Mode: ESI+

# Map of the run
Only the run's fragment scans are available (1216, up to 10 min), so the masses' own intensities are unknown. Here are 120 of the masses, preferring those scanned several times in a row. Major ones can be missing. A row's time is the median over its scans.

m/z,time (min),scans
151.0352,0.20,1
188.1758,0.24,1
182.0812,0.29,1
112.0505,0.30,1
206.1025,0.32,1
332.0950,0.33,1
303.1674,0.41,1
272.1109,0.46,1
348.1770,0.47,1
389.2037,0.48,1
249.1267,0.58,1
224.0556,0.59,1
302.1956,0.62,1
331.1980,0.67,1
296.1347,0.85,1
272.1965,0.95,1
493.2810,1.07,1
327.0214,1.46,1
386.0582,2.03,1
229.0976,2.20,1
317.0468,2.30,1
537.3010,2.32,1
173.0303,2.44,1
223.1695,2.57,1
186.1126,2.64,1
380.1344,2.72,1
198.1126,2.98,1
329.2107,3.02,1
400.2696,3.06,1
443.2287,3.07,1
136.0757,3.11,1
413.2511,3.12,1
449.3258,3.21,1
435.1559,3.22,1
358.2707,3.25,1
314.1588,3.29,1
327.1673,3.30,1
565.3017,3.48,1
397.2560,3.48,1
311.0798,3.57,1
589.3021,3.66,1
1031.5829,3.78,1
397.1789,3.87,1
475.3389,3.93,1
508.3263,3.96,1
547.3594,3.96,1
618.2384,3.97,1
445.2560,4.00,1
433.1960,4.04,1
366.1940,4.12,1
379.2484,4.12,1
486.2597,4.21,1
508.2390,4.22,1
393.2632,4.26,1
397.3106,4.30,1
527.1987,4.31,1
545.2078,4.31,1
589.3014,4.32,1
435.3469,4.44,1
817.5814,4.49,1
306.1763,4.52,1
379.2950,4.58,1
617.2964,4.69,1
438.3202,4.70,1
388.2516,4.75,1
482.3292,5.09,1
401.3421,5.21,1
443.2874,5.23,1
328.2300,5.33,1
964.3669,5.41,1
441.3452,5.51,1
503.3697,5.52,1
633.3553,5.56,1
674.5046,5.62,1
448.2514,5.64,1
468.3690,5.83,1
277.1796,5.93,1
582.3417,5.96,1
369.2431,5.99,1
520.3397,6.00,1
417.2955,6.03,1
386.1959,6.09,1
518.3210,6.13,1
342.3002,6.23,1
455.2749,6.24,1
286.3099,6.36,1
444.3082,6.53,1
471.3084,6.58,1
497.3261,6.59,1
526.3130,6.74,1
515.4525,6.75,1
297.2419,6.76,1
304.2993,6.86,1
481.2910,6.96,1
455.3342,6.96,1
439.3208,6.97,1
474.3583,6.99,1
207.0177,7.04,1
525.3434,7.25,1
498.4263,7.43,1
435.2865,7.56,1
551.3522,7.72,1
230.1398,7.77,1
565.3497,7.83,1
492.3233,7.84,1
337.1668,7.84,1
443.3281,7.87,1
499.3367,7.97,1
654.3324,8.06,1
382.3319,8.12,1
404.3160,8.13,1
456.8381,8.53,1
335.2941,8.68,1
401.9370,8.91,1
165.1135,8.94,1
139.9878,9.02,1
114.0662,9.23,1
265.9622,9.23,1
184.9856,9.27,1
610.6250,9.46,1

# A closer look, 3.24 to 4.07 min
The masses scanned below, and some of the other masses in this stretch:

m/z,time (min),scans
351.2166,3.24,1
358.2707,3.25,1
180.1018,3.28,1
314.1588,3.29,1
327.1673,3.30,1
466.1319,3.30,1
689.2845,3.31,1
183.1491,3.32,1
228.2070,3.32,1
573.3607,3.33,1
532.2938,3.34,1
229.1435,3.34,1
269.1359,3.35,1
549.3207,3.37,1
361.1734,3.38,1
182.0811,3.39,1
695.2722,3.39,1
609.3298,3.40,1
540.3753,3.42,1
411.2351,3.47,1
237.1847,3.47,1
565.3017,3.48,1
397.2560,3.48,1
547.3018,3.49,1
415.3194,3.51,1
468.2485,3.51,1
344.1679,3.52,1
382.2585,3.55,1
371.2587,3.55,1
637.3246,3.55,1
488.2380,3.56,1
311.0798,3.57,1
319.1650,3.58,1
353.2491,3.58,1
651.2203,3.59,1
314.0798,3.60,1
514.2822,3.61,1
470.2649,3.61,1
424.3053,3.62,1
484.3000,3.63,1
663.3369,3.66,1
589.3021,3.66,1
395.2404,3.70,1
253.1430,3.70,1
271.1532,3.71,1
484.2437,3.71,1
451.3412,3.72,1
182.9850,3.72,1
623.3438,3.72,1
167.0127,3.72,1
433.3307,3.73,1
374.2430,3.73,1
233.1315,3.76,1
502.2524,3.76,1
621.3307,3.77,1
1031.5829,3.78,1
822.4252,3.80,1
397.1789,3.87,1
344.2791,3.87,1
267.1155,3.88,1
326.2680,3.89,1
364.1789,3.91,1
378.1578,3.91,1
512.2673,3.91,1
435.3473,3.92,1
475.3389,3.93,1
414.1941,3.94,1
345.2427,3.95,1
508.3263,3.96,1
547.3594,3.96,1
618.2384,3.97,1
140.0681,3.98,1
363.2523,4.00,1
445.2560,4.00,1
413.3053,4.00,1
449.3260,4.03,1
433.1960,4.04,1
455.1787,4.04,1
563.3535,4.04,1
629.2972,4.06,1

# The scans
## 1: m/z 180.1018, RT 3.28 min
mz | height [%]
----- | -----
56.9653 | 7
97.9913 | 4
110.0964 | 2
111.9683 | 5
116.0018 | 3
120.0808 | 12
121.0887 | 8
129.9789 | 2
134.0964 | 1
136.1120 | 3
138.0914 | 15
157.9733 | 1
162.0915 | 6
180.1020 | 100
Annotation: Fragments: 138.0914 C8H12NO+, 120.0808 C8H10N+. Ion formula C10H14NO2+; adduct and structure open. (p = 0.99)

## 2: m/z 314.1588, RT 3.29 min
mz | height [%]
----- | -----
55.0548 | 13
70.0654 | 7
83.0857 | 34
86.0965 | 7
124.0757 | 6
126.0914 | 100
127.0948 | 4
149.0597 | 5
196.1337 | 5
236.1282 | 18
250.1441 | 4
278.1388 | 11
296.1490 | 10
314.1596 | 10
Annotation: Ion formula C15H24NO6+; adduct and structure open. (p = 0.97) Class: Carboxylic acids and derivatives.

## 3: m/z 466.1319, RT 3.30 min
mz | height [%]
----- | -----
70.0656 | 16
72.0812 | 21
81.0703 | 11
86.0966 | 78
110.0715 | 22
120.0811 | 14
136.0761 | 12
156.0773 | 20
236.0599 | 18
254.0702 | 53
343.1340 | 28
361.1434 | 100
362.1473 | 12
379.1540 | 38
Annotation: By mass alone: 136.0761 C8H10NO+, 120.0811 C8H10N+, 86.0966 C5H12N+, 72.0812 C4H10N+, 70.0656 C4H8N+. Possible markers: 86.0966 (leucine or isoleucine immonium), 70.0656 (proline immonium). Candidate ion formulas, none certain: C17H28N3O8S2+ 0.09.

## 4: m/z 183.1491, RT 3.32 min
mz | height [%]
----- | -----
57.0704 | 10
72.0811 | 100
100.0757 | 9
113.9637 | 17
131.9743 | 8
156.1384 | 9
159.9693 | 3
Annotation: C10H19N2O+; most likely C10H18N2O as [M+H]+. No structure assigned. (p = 0.96)

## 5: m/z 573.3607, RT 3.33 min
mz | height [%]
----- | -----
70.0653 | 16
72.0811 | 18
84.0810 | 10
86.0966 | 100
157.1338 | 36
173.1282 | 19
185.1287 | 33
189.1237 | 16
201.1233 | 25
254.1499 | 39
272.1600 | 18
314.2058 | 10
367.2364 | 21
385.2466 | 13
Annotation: Peaks explained: 254.1499 C12H20N3O3+, 157.1338 C8H17N2O+, 86.0966 C5H12N+. C26H49N6O8+; most likely C26H48N6O8 as [M+H]+. No structure assigned. (p = 1.00) Class: Polypeptides.

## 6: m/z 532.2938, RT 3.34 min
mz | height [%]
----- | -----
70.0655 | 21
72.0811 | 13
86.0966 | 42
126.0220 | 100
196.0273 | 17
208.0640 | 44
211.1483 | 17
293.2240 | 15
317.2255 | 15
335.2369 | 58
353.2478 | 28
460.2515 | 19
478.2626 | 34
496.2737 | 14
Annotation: Assigned ions: 335.2369 C24H31O+, 208.0640 C7H14NO4S+, 126.0220 C2H8NO3S+, 86.0966 C5H12N+. C26H46NO8S+; most likely C26H45NO8S as [M+H]+. No structure assigned. (p = 0.92). Class: Steroids and steroid derivatives.
Structure candidates for C26H45NO8S [M+H]+, most likely first: CC(CCC(=O)NCCS(=O)(=O)O)C1CCC2(O)C3C(O)CC4CC(O)CC(O)C4(C)C3CCC12C 4%; CC(CCC(=O)NCCS(=O)(=O)O)C1CCC2C3C(O)C(O)C4CC(O)CCC4(C)C3CC(O)C12C (in silico) 3%; CC(CCC(=O)NCCS(=O)(=O)O)C1C(O)CC2C3C(O)C(O)C4CC(O)CCC4(C)C3CCC21C (in silico) 3%; other 90%

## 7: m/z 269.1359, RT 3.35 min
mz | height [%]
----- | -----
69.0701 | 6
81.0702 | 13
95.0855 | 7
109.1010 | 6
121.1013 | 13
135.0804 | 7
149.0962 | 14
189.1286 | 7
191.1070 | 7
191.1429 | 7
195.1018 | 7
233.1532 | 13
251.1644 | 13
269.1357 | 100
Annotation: C12H22NaO5+; most likely C12H22O5 as [M+Na]+. No structure assigned. This ion alone may not settle the call. (p = 0.93)

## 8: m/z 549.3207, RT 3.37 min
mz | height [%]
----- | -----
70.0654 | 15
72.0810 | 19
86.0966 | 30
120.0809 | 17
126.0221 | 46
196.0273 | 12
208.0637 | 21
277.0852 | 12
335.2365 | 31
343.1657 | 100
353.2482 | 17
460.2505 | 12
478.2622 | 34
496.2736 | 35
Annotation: Comes out with scan 6, and the two masses fit one molecule, C26H45NO8S, as [M+H]+ there and [M+NH4]+ here. The ion is then C26H49N2O8S+.
Structure candidates for C26H45NO8S [M+NH4]+, most likely first: CC(CCC(=O)NCCS(=O)(=O)O)C1CCC2C3C(O)CC4C(O)C(O)CCC4(C)C3CC(O)C12C 8%; CC(CCC(=O)NCCS(=O)(=O)O)C1CCC2(O)C3C(O)CC4CC(O)CC(O)C4(C)C3CCC12C 7%; other 85%

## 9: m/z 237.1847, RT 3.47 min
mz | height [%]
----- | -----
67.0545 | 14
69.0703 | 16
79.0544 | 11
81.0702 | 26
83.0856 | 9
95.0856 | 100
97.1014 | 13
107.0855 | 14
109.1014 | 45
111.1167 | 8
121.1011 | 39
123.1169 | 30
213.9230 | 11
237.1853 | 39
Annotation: C15H25O2+; most likely C15H24O2 as [M+H]+. No structure assigned. (p = 0.70).
Structure candidates for C15H24O2 [M+H]+, most likely first: farnesoic acid, CC(C)=CCCC(C)=CCCC(C)=CC(=O)O 10%; CC1=C(CC2CC(=O)OC2C)C(C)(C)CCC1 3%; 3,5,6,10-tetramethylundeca-2,4,9-trienoic acid, CC(C)=CCCC(C)C(C)=CC(C)=CC(=O)O 3%; other 84%

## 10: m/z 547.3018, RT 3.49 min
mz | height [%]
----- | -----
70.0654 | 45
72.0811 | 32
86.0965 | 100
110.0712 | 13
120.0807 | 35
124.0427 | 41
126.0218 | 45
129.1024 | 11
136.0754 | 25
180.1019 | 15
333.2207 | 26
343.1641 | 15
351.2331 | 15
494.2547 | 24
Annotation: By mass alone: 120.0807 C8H10N+, 110.0712 C5H8N3+, 86.0965 C5H12N+, 72.0811 C4H10N+, 70.0654 C4H8N+. Possible markers: 120.0807 (phenylalanine immonium), 86.0965 (leucine or isoleucine immonium), 70.0654 (proline immonium).

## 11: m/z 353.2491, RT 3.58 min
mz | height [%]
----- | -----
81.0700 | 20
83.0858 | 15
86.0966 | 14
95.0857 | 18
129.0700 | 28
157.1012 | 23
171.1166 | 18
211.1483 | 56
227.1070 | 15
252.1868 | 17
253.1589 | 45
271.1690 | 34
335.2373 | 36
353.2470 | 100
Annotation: By mass alone: 171.1166 C13H15+, 157.1012 C12H13+, 129.0700 C10H9+, 95.0857 C7H11+, 81.0700 C6H9+.

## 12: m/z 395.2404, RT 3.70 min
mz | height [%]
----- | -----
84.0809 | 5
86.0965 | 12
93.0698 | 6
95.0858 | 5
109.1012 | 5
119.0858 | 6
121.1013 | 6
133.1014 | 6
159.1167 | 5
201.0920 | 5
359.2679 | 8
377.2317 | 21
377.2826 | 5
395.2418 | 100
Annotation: By mass alone: 133.1014 C10H13+, 121.1013 C9H13+, 119.0858 C9H11+, 93.0698 C7H9+, 86.0965 C5H12N+. Possible markers: 86.0965 (leucine or isoleucine immonium).

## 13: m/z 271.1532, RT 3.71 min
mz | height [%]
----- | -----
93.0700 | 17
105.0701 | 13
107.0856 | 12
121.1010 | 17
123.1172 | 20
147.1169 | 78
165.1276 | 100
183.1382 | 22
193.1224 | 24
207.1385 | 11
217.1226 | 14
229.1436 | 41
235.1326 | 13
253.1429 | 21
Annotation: Ion formula C14H23O5+; adduct and structure open. (p = 1.00)

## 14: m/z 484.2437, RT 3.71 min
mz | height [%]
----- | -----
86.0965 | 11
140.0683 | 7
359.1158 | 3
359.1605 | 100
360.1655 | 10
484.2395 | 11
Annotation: Best ion formula, uncertain: C26H34N3O6+. The call may need more than this one scan. (p = 0.60)

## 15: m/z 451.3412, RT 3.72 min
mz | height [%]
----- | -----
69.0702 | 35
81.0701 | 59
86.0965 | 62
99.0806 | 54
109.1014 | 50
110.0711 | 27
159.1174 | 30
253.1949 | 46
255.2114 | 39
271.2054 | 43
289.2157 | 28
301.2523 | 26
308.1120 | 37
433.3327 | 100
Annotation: By mass alone: 109.1014 C8H13+, 99.0806 C6H11O+, 86.0965 C5H12N+, 81.0701 C6H9+, 69.0702 C5H9+. Possible markers: 86.0965 (leucine or isoleucine immonium). Candidate ion formulas, none certain: C28H43N4O+ 0.37.

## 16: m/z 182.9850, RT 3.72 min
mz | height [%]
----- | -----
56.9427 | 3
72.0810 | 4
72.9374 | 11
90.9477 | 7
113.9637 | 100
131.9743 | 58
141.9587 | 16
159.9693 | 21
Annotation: Likely inorganic or metal-containing ion. (p = 0.80)

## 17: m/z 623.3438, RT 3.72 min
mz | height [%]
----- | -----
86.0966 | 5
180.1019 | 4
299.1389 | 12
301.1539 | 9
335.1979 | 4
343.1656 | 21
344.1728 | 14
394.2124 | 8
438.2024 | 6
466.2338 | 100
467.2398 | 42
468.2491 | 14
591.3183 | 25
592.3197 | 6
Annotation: Mass differences fit CH4O to 591.3183. Best ion formula, uncertain: C34H47N4O7+. (p = 0.66)

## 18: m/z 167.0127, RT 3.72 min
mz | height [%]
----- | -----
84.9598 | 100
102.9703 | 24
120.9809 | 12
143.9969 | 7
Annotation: Likely inorganic or metal-containing ion. (p = 0.80)

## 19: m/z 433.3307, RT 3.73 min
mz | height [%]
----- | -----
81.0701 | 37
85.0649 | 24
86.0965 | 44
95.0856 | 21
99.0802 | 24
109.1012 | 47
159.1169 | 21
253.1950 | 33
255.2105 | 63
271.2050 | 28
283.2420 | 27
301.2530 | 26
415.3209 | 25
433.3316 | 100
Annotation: Mass differences fit H2O to 415.3209. By mass alone: 109.1012 C8H13+, 95.0856 C7H11+, 86.0965 C5H12N+, 85.0649 C5H9O+, 81.0701 C6H9+. Possible markers: 86.0965 (leucine or isoleucine immonium).

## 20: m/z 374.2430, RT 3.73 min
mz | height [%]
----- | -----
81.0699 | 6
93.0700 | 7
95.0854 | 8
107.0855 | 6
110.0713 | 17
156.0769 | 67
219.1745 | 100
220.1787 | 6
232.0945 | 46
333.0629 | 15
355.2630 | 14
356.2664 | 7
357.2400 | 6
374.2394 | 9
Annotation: C21H32N3O3+; most likely C21H31N3O3 as [M+H]+. No structure assigned. (p = 0.89). Class: Carboxylic acids and derivatives. This scan alone may not settle the call.
Structure candidates for C21H31N3O3 [M+H]+, most likely first: CC(C)(C)c1cc(CNC(Cc2cnc[nH]2)C(=O)O)cc(C(C)(C)C)c1O (in silico) 16%; other 84%

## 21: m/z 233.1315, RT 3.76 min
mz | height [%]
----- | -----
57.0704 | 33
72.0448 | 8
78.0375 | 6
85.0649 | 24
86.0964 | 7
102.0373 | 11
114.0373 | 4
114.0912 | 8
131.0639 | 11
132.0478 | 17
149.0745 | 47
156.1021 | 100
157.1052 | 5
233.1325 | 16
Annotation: C10H21N2O2S+; most likely C10H20N2O2S as [M+H]+. No structure assigned. (p = 0.99). Class: Carboxylic acids and derivatives.
Structure candidates for C10H20N2O2S [M+H]+, most likely first: CCC(C)C(=O)NCCC(=O)NCCS (in silico) 15%; other 85%

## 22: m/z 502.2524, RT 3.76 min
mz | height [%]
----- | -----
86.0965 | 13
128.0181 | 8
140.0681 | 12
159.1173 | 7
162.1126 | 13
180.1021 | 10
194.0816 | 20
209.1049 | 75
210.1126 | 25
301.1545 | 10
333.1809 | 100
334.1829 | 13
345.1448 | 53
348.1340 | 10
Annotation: By mass alone: 162.1126 C7H16NO3+, 159.1173 C12H15+, 86.0965 C5H12N+.

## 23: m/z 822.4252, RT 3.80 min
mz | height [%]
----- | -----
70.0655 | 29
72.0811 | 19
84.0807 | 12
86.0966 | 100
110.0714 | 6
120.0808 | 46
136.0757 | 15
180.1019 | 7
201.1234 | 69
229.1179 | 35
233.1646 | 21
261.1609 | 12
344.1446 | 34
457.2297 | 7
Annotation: Assigned product ions: 201.1234 C9H17N2O3+, 120.0808 C8H10N+, 86.0966 C5H12N+. C38H60N7O13+; most likely C38H59N7O13 as [M+H]+. No structure assigned. (p = 0.92) Class: Polypeptides.

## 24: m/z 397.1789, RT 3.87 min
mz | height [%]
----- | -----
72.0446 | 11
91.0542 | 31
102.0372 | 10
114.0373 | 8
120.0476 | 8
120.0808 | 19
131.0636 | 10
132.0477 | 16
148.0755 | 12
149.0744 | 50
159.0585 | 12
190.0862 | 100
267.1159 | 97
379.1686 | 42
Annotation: C19H29N2O5S+; most likely C19H28N2O5S as [M+H]+. No structure assigned. (p = 0.98).
Structure candidates for C19H28N2O5S [M+H]+, most likely first: CC(C)(CO)C(O)C(=O)NCCC(=O)NCCSC(=O)Cc1ccccc1 (in silico) 24%; other 76%

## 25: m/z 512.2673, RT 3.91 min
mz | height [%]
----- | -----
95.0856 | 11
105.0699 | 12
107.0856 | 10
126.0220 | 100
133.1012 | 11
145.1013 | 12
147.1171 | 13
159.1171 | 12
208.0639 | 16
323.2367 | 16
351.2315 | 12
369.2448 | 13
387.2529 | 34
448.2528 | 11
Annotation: Ion formula C26H42NO7S+; adduct and structure open. (p = 0.99) Class: Steroids and steroid derivatives.

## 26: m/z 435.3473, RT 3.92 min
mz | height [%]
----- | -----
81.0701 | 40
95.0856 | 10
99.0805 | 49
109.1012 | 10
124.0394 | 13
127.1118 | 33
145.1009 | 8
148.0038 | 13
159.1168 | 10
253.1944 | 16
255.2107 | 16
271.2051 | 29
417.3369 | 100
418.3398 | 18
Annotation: Ion formula C27H47O4+; adduct and structure open. (p = 1.00) Class: Steroids and steroid derivatives.

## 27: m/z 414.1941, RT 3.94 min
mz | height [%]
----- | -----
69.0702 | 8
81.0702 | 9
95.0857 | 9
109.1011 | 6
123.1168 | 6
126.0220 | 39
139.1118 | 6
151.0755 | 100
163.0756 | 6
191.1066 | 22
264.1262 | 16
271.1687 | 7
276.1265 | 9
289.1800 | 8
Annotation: C20H32NO6S+; most likely C20H31NO6S as [M+H]+. No structure assigned. (p = 0.93). Class: Benzopyrans.
Structure candidates for C20H31NO6S [M+H]+, most likely first: Cc1c(O)cc2c(c1C)OC(C)(CCCC(C)C(=O)NCCS(=O)(=O)O)CC2 (in silico) 19%; other 81%

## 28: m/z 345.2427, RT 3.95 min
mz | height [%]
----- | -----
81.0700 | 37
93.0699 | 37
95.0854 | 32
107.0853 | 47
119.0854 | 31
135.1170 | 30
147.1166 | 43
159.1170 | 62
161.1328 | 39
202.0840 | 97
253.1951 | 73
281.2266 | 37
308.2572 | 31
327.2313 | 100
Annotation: Assigned product ions: 327.2313 C22H31O2+, 253.1951 C19H25+, 159.1170 C12H15+. Ion formula C22H33O3+; adduct and structure open. (p = 1.00).
Structure candidates, most likely first: Dinorhyocholic acid, CC(C(=O)O)C1CCC2C3C(O)C(O)C4CC(O)CCC4(C)C3CCC12C as [M+H-2H2O]+ 17%; CC1C(=O)OC2CC3C4CCC5CC6OC6CC5(C)C4CCC3(C)C21 as [M+H]+ 9%; CC1C(=O)OC2CC3C4CCC5CC(O)C(O)CC5(C)C4CCC3(C)C21 as [M+H-H2O]+ 7%; CC(C(=O)O)C1CCC2C3CC(=O)C45CC4CCC5(C)C3CCC12C as [M+H]+ 4%; CC1C(=O)OC2CC3C4CCC5CC(=O)CCC5(C)C4CCC3(C)C21 as [M+H]+ 4%; other 59%

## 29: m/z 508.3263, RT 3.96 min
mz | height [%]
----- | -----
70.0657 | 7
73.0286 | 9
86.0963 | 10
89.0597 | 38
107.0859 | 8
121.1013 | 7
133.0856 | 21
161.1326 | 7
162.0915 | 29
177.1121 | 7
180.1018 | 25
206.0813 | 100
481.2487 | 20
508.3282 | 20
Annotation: Best ion formula, uncertain: C28H46NO7+. (p = 0.57)

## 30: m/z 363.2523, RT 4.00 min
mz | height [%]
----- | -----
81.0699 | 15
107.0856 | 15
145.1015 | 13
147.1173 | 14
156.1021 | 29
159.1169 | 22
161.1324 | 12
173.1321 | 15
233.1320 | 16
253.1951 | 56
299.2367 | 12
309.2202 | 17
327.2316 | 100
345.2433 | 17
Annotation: Ion formula C22H35O4+; adduct and structure open. (p = 1.00). Class: Steroids and steroid derivatives.
Structure candidates for C22H34O4 [M+H]+, most likely first: CC1C(=O)OC2CC3C4CCC5CC(O)C(O)CC5(C)C4CCC3(C)C21 11%; CC(C(=O)O)C1CCC2C3CCC4CC(O)CCC4(C)C3C(=O)CC12C 6%; other 83%

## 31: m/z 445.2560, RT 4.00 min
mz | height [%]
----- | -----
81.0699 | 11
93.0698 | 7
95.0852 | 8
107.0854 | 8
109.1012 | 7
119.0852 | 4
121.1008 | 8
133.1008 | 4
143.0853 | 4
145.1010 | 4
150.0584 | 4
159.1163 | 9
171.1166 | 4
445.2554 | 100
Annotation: By mass alone: 159.1163 C12H15+, 121.1008 C9H13+, 107.0854 C8H11+, 95.0852 C7H11+, 81.0699 C6H9+.

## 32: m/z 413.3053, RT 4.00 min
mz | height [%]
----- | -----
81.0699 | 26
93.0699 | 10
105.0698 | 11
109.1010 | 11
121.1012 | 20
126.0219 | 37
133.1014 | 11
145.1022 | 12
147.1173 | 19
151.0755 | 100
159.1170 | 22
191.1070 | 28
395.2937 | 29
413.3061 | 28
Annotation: Ion formula C27H41O3+; adduct and structure open. (p = 0.99).
Structure candidates for C27H40O3 [M+H]+, most likely first: Calcipotriol, C=C1C(=CC=C2CCCC3(C)C2CCC3C(C)C=CC(O)C2CC2)CC(O)CC1O 28%; CC(O)(CCc1ccco1)C1CCC2C3CC=C4CC(O)CCC4(C)C3CCC21C 3%; other 69%

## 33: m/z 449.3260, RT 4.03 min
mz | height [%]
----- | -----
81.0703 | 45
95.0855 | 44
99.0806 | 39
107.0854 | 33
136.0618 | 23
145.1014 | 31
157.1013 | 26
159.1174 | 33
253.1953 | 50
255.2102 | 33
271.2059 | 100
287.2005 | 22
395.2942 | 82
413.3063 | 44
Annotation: C27H45O5+; most likely C27H44O5 as [M+H]+. No structure assigned. (p = 0.71) Class: Steroids and steroid derivatives.

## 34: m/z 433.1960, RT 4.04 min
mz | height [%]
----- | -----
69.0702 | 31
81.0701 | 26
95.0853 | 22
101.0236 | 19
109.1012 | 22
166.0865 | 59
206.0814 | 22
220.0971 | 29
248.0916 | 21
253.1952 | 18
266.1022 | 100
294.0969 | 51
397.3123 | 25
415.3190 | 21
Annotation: Peaks explained: 294.0969 C14H16NO6+, 266.1022 C13H16NO5+, 220.0971 C12H14NO3+, 166.0865 C9H12NO2+, 81.0701 C6H9+, 69.0702 C5H9+. Ion formula C22H29N2O7+; adduct and structure open. (p = 0.92)

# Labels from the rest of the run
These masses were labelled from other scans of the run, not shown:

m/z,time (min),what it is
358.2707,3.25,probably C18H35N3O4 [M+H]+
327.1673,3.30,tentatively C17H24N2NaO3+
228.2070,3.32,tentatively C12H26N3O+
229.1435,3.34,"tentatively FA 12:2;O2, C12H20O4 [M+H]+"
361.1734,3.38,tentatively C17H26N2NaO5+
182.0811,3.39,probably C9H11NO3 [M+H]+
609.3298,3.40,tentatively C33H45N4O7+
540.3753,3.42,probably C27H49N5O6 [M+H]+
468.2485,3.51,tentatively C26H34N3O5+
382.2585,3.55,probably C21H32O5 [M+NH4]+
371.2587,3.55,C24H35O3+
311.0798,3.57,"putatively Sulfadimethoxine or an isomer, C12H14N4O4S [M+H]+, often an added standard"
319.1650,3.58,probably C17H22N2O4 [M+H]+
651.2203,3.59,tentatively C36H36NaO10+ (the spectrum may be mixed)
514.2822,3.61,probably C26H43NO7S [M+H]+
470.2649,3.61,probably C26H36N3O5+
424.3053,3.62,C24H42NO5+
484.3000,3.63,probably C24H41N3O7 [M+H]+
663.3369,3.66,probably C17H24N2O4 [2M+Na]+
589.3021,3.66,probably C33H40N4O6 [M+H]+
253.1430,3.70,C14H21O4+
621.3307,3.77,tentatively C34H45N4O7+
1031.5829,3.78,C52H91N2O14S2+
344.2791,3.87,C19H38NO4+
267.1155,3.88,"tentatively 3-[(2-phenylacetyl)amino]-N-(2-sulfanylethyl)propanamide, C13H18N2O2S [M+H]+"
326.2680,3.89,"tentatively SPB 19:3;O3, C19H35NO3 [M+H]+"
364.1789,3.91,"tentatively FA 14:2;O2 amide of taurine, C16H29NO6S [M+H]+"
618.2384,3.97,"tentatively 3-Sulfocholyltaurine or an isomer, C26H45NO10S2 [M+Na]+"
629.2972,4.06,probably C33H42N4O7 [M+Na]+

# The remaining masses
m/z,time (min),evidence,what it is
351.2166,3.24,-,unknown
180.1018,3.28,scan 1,C10H14NO2+
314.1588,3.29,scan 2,C15H24NO6+
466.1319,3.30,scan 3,unknown
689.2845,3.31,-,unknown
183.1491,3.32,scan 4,probably C10H18N2O [M+H]+
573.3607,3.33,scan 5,probably C26H48N6O8 [M+H]+
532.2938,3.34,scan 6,probably C26H45NO8S [M+H]+
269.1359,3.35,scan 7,probably C12H22O5 [M+Na]+
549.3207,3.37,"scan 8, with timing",probably [M+NH4]+ of the molecule that gives 532.2938 (C26H45NO8S)
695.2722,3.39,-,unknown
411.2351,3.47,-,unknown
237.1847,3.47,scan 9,probably C15H24O2 [M+H]+
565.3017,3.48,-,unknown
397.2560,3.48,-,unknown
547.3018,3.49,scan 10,unknown
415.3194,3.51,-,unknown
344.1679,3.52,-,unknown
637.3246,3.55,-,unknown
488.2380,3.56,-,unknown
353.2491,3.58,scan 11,unknown
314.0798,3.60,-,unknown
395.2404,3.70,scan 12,unknown
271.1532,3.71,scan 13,C14H23O5+
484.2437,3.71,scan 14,tentatively C26H34N3O6+
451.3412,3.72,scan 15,unknown
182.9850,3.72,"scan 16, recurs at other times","probably an inorganic or metal-containing ion (perhaps background, or a peak's tail)"
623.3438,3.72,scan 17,tentatively C34H47N4O7+
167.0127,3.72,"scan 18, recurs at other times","probably an inorganic or metal-containing ion (perhaps background, or a peak's tail)"
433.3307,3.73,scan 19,unknown
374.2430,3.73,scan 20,probably C21H31N3O3 [M+H]+
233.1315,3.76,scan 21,probably C10H20N2O2S [M+H]+
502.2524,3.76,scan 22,unknown
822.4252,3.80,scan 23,probably C38H59N7O13 [M+H]+
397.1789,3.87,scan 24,probably C19H28N2O5S [M+H]+
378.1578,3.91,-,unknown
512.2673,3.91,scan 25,C26H42NO7S+
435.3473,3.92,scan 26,C27H47O4+
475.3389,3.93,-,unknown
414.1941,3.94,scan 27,probably C20H31NO6S [M+H]+
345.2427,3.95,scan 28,C22H33O3+
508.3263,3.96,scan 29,tentatively C28H46NO7+
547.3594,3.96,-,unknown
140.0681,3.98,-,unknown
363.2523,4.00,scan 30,C22H35O4+
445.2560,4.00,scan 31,unknown
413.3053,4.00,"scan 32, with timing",probably [M+H-2H2O]+ of the molecule that gives 449.3260 (C27H44O5)
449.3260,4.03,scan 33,probably C27H44O5 [M+H]+
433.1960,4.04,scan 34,C22H29N2O7+
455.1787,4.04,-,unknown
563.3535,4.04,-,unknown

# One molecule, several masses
- At 3.34 min, 2 masses probably come from one molecule, C26H45NO8S: 532.2938 [M+H]+ and 549.3207 [M+NH4]+.
- At 4.03 min, 2 masses probably come from one molecule, C27H44O5: 449.3260 [M+H]+ and 413.3053 [M+H-2H2O]+.